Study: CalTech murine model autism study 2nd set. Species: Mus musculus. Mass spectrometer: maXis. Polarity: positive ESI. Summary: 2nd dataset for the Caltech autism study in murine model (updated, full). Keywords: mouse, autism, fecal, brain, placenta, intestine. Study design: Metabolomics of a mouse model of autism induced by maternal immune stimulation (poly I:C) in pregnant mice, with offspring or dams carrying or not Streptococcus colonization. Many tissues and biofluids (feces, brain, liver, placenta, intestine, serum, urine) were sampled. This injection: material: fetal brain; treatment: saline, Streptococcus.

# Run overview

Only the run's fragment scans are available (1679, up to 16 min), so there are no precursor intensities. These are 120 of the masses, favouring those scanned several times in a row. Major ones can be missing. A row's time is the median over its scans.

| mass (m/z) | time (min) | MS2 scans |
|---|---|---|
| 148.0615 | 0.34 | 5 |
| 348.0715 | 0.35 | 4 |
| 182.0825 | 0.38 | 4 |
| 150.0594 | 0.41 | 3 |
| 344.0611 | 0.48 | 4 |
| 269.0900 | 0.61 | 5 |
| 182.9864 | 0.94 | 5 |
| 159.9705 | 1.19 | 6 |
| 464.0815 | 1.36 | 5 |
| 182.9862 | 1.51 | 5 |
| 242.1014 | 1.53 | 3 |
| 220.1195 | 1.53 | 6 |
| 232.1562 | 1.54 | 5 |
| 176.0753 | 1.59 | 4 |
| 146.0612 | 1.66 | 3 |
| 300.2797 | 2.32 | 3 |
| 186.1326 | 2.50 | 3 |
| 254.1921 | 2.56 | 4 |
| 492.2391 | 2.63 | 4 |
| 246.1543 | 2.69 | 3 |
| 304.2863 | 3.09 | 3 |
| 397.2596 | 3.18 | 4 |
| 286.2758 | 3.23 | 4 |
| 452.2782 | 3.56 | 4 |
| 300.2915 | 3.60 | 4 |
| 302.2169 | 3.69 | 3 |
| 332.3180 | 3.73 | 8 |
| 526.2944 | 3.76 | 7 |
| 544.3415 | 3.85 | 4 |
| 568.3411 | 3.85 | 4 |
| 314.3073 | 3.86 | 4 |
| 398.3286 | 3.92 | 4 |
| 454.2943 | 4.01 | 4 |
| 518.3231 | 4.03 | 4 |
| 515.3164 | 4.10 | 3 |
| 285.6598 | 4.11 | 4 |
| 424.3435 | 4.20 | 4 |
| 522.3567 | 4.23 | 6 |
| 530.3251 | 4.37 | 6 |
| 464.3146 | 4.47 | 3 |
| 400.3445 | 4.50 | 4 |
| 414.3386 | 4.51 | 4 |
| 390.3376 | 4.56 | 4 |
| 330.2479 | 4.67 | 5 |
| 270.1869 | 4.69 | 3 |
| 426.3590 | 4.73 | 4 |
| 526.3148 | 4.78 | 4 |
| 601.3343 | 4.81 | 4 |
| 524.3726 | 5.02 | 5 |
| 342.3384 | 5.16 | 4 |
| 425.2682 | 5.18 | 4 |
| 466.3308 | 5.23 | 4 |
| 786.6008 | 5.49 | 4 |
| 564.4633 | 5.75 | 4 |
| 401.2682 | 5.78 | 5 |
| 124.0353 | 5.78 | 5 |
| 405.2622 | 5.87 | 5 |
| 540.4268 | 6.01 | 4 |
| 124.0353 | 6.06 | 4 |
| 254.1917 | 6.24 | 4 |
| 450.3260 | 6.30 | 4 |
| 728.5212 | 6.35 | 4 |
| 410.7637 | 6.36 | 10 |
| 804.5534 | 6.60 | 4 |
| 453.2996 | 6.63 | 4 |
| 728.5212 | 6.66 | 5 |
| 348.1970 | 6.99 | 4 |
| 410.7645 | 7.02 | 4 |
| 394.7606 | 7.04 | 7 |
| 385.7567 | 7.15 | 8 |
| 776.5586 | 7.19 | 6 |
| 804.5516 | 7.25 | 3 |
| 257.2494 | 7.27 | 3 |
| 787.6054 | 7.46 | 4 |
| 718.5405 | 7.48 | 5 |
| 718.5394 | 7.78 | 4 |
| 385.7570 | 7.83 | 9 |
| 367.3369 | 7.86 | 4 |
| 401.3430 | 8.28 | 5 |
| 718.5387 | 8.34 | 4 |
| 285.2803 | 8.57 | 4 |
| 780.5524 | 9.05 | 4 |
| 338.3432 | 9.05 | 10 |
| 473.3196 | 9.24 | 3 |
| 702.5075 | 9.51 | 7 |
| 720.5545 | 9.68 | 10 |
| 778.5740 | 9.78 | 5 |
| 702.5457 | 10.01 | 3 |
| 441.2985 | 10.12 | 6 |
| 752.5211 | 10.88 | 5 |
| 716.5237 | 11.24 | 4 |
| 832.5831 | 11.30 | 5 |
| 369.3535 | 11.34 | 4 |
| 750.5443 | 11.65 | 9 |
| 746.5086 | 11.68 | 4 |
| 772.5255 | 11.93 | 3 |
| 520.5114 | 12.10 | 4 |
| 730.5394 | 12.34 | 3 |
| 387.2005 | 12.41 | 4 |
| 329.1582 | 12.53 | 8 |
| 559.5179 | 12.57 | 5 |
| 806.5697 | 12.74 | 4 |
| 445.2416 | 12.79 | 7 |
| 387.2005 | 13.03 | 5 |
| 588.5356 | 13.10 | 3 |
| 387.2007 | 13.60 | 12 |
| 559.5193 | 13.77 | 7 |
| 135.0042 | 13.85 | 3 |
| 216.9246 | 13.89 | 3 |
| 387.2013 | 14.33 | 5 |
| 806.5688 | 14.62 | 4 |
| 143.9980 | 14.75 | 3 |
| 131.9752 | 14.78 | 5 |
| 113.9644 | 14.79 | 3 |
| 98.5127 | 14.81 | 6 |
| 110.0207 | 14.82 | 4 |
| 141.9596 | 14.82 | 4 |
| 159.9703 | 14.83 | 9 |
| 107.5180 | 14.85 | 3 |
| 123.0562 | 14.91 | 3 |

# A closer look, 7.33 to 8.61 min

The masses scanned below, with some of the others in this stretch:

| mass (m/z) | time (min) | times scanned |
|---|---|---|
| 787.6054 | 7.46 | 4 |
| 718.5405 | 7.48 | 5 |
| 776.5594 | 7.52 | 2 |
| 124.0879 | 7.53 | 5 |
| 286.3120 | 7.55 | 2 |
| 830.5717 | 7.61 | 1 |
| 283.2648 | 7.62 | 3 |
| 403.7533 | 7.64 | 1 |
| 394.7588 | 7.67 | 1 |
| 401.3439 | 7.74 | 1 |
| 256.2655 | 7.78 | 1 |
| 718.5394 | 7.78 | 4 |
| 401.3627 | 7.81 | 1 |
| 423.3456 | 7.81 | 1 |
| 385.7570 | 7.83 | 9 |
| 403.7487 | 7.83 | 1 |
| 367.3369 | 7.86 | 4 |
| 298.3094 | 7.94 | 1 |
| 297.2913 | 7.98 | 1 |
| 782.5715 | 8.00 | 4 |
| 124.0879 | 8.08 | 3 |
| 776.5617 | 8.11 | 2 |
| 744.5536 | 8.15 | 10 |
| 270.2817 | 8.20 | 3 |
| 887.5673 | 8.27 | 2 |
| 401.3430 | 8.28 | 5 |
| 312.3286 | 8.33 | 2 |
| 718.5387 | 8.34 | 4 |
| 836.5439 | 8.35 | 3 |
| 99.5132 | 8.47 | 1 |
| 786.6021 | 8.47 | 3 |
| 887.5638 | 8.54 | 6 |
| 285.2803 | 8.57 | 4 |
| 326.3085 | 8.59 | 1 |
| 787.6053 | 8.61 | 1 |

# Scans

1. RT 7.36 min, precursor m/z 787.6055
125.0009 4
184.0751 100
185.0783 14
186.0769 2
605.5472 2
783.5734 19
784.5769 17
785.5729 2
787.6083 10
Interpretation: Ion formula probably C44H85NO8P+. The selected precursor is its M+1 isotope peak. Estimated probability 0.76.

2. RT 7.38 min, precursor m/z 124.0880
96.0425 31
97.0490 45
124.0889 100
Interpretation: Ion formula probably C6H10N3+. A better scan would help confirm this.

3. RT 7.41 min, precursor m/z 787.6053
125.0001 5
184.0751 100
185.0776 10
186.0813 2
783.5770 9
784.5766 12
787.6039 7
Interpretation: Ion formula probably C44H85NO8P+. The selected precursor is its M+1 isotope peak. Estimated probability 0.56.

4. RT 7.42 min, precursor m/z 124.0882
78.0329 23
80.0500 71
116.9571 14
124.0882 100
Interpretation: Ion formula probably C6H10N3+. Estimated probability 0.71.
Peaks:
- 78.0329 C5H4N+ loss of CH6N2
- 80.0500 C5H6N+ loss of CH4N2
- 124.0882 precursor
Chance of each structure for C6H9N3 [M+H]+:
- 37% 4-methylpyridine-2,3-diamine, Cc1ccnc(N)c1N
- 63% none of these

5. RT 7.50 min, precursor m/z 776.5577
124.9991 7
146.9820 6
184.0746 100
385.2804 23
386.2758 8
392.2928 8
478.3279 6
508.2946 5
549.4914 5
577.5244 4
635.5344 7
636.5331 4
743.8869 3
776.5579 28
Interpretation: Ion formula probably C45H79NO7P+. Estimated probability 0.79. Likely class: Glycerophospholipids.
Peaks:
- 124.9991 C2H6O4P+
- 478.3279 C24H49NO6P+
- 549.4914 C35H65O4+
- 577.5244 C37H69O4+
- 776.5579 precursor

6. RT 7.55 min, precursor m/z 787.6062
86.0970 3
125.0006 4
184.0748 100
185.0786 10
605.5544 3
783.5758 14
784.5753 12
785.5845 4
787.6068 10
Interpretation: Ion formula probably C44H85NO8P+. The selected precursor is its M+1 isotope peak. Estimated probability 0.90.

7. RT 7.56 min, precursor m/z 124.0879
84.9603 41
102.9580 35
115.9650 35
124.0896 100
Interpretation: Ion formula probably C6H10N3+. A better scan would help confirm this.

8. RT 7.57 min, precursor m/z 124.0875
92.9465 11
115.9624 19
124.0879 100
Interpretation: Ion formula probably C6H10N3+. A better scan would help confirm this.

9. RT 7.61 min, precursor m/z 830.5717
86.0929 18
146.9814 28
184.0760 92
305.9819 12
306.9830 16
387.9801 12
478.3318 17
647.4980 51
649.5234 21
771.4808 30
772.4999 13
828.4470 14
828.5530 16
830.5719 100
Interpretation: Likely the lipid PC 40:8 (C48H80NO8P, [M+H]+). Estimated probability 0.75.
Peaks:
- 184.0760 C12H10NO+
- 772.4999 C44H71NO8P+ loss of C4H10
- 830.5719 precursor

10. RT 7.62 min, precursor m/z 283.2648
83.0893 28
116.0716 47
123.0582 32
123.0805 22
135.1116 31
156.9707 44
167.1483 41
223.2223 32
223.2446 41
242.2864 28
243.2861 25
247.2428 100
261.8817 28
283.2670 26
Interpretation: Ion formula probably C18H35O2+. Some main peaks are unassigned, so the spectrum may be mixed.

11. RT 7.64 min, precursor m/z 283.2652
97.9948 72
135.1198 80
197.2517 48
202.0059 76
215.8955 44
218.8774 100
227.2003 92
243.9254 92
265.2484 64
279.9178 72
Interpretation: Ion formula probably C18H35O2+. A better scan would help confirm this. Some main peaks are unassigned, so the spectrum may be mixed.

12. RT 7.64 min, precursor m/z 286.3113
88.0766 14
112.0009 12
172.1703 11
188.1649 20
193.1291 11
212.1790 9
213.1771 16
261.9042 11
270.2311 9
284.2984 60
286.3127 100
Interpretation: Ion formula probably C18H40NO+. A better scan would help confirm this.

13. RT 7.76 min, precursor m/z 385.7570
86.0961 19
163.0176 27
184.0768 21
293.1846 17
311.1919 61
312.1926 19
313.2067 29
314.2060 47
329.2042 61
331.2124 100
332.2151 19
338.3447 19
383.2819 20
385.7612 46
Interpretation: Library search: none. No formula scored well. Low-mass fragments fit 86.0961 C5H12N+. Commonly read as 86.0961 (leucine or isoleucine immonium), though other structures fit.

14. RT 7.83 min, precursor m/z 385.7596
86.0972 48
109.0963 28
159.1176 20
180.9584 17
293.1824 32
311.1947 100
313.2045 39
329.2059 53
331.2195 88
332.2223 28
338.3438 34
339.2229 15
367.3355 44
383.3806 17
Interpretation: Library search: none. No formula scored well. Low-mass fragments fit 159.1176 C12H15+, 86.0972 C5H12N+.

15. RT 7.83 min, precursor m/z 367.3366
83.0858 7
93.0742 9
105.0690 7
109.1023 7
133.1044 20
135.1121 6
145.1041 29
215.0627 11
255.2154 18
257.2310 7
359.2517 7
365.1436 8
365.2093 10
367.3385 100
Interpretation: Ion formula probably C27H43+.

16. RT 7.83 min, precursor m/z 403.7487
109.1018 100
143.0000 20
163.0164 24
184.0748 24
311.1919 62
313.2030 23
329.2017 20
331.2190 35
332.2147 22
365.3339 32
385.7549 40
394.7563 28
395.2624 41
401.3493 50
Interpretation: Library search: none. No formula scored well.

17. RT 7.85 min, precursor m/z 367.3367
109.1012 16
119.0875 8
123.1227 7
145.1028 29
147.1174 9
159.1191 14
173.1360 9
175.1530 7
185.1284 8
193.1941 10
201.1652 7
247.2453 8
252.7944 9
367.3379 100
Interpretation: Ion formula probably C27H43+.

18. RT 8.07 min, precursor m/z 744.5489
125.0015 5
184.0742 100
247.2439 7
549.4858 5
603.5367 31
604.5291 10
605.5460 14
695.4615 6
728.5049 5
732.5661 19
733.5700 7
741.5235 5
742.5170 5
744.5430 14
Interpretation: Ion formula probably C41H79NO8P+. Estimated probability 0.75. Likely class: Glycerophospholipids.
Peaks:
- 125.0015 C2H6O4P+
- 247.2439 C18H31+
- 603.5367 C39H71O4+

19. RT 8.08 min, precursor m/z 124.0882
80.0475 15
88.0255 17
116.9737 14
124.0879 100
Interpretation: Ion formula probably C6H10N3+. A better scan would help confirm this.

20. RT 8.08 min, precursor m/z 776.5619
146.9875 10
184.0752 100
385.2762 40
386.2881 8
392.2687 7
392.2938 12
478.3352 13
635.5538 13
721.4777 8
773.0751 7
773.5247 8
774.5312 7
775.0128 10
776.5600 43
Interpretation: Ion formula probably C45H79NO7P+. Estimated probability 0.71.
Peaks:
- 478.3352 C24H49NO6P+
- 635.5538 C40H76O3P+
- 776.5600 precursor

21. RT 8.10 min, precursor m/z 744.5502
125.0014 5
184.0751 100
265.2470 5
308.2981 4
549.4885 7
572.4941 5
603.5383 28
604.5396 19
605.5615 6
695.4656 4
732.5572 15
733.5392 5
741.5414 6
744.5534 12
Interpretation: Ion formula probably C41H79NO8P+. Estimated probability 0.81.
Peaks:
- 125.0014 C2H6O4P+
- 308.2981 C20H38NO+
- 549.4885 C35H65O4+
- 603.5383 C39H71O4+
- 604.5396 C35H75NO4P+
- 744.5534 precursor

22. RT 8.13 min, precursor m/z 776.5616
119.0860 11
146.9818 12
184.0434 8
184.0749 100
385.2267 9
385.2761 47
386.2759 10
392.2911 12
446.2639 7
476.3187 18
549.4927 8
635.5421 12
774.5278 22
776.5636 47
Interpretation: Ion formula probably C45H79NO7P+. Estimated probability 0.82.
Peaks:
- 119.0860 C9H11+
- 392.2911 C20H43NO4P+
- 446.2639 C22H41NO6P+
- 476.3187 C24H47NO6P+
- 549.4927 C35H65O4+
- 635.5421 C43H71O3+
- 776.5636 precursor

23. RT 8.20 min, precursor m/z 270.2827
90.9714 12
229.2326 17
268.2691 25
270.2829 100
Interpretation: Ion formula probably C17H36NO+. A better scan would help confirm this.

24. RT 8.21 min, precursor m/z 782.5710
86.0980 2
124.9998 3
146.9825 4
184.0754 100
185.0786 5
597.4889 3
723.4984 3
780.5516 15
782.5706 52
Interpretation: Ion formula probably C44H81NO8P+. Estimated probability 0.70.

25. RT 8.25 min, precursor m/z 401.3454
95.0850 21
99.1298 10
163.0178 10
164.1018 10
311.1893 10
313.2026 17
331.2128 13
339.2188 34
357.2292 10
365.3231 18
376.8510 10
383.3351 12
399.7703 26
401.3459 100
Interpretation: Ion formula probably C27H45O2+. A better scan would help confirm this.

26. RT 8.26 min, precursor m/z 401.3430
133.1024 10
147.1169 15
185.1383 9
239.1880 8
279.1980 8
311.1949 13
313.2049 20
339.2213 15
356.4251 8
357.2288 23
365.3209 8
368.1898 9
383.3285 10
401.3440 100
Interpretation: Ion formula probably C27H45O2+.

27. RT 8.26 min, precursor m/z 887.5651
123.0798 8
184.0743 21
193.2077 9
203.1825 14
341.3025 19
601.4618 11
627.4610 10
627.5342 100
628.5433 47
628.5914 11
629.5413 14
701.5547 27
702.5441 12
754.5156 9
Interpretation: Likely the lipid PI 38:4 (C47H83O13P, [M+H]+). Estimated probability 0.75.
Peaks:
- 123.0798 C8H11O+
- 341.3025 C21H41O3+
- 601.4618 C34H66O6P+

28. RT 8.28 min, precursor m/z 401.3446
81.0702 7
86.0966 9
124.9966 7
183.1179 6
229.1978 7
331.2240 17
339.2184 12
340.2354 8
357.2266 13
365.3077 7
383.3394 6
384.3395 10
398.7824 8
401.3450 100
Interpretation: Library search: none. No formula scored well. Low-mass fragments fit 86.0966 C5H12N+. Commonly read as 86.0966 (leucine or isoleucine immonium), though other structures fit.

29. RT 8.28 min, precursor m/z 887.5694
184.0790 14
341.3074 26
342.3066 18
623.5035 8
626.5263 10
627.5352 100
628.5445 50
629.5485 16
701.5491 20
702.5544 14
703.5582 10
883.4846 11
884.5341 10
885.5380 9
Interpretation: Likely the lipid PI 38:4 (C47H83O13P, [M+H]+). Estimated probability 0.75.
Peaks:
- 341.3074 C21H41O3+
- 701.5491 C40H78O7P+

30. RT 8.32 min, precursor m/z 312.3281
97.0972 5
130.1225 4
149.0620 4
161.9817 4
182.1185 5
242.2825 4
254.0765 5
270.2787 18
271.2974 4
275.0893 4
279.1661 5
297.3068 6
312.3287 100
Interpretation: Ion formula probably C20H42NO+. A better scan would help confirm this. Estimated probability 0.87.
Peaks:
- 130.1225 C7H16NO+
- 242.2825 C16H36N+ loss of C4H6O
- 270.2787 C17H36NO+ loss of C3H6
- 271.2974 C18H39O+ loss of C2H3N
- 312.3287 precursor
Chance of each structure for C20H41NO [M+H]+:
- 10% N-propylheptadecanamide, CCCCCCCCCCCCCCCCC(=O)NCCC
- 5% N-tridecylheptanamide, CCCCCCCCCCCCCNC(=O)CCCCCC
- 5% N-propan-2-ylheptadecanamide, CCCCCCCCCCCCCCCCC(=O)NC(C)C
- 80% none of these

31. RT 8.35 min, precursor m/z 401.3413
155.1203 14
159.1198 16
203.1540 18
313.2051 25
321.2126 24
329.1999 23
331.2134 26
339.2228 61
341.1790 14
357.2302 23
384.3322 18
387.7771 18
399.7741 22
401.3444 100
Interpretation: Ion formula probably C27H45O2+. Some main peaks are unassigned, so the spectrum may be mixed.

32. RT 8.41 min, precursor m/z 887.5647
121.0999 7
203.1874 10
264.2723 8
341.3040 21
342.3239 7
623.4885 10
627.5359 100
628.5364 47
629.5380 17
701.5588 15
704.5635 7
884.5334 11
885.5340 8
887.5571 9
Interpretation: Likely the lipid PI 38:4 (C47H83O13P, [M+H]+). Estimated probability 0.76.
Peaks:
- 121.0999 C9H13+
- 341.3040 C21H41O3+
- 627.5359 C41H71O4+
- 887.5571 precursor

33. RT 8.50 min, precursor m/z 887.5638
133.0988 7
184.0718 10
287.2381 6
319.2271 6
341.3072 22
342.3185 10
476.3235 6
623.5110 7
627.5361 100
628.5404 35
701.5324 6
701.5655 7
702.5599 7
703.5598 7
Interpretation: Ion C47H84O13P+, likely [M+H]+ of C47H83O13P; structure open. Estimated probability 0.75.
Peaks:
- 287.2381 C20H31O+
- 319.2271 C20H31O3+
- 341.3072 C21H41O3+
- 627.5361 C41H71O4+

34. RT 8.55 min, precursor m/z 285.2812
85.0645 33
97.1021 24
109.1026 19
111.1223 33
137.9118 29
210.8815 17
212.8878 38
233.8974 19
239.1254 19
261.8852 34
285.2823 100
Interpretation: Ion formula probably C18H37O2+. A better scan would help confirm this.

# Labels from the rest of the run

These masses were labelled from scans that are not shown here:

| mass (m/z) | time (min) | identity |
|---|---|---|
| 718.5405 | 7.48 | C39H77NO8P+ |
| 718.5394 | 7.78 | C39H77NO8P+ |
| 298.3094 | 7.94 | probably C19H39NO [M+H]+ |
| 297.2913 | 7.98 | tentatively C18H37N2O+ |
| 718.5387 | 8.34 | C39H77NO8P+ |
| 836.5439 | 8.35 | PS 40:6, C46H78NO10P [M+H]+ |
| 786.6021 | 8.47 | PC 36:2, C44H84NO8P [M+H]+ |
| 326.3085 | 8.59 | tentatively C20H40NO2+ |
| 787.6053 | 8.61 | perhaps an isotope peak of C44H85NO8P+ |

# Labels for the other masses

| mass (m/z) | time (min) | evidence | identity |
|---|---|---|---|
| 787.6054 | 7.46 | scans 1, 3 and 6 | perhaps an isotope peak of C44H85NO8P+ |
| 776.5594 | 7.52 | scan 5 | tentatively C45H79NO7P+ |
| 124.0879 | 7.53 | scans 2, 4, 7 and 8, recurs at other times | tentatively C6H10N3+ (perhaps background, or a peak's tail) |
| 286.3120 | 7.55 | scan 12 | tentatively C18H40NO+ |
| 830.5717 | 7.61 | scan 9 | likely PC 40:8, C48H80NO8P [M+H]+ |
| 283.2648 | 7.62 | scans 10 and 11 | tentatively C18H35O2+ (the spectrum may be mixed) |
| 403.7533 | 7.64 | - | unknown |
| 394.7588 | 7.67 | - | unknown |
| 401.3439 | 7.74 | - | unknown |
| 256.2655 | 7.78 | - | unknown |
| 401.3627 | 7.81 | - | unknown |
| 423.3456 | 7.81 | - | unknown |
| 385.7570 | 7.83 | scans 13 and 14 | unknown |
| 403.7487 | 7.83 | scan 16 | unknown |
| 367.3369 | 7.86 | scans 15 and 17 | tentatively C27H43+ |
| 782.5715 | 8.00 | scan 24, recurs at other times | tentatively C44H81NO8P+ (perhaps background, or a peak's tail) |
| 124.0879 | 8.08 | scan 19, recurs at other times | tentatively C6H10N3+ (perhaps background, or a peak's tail) |
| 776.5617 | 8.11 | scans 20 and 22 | tentatively C45H79NO7P+ |
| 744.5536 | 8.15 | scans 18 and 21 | tentatively C41H79NO8P+ |
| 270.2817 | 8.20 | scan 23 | tentatively C17H36NO+ |
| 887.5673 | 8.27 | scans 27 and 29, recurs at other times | likely PI 38:4, C47H83O13P [M+H]+ (perhaps background, or a peak's tail) |
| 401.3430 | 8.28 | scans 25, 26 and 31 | tentatively C27H45O2+ |
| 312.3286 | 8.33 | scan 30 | tentatively C20H42NO+ |
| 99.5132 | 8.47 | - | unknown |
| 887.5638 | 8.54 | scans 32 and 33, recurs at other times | likely PI 38:4, C47H83O13P [M+H]+ (perhaps background, or a peak's tail) |
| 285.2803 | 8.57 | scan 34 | tentatively C18H37O2+ |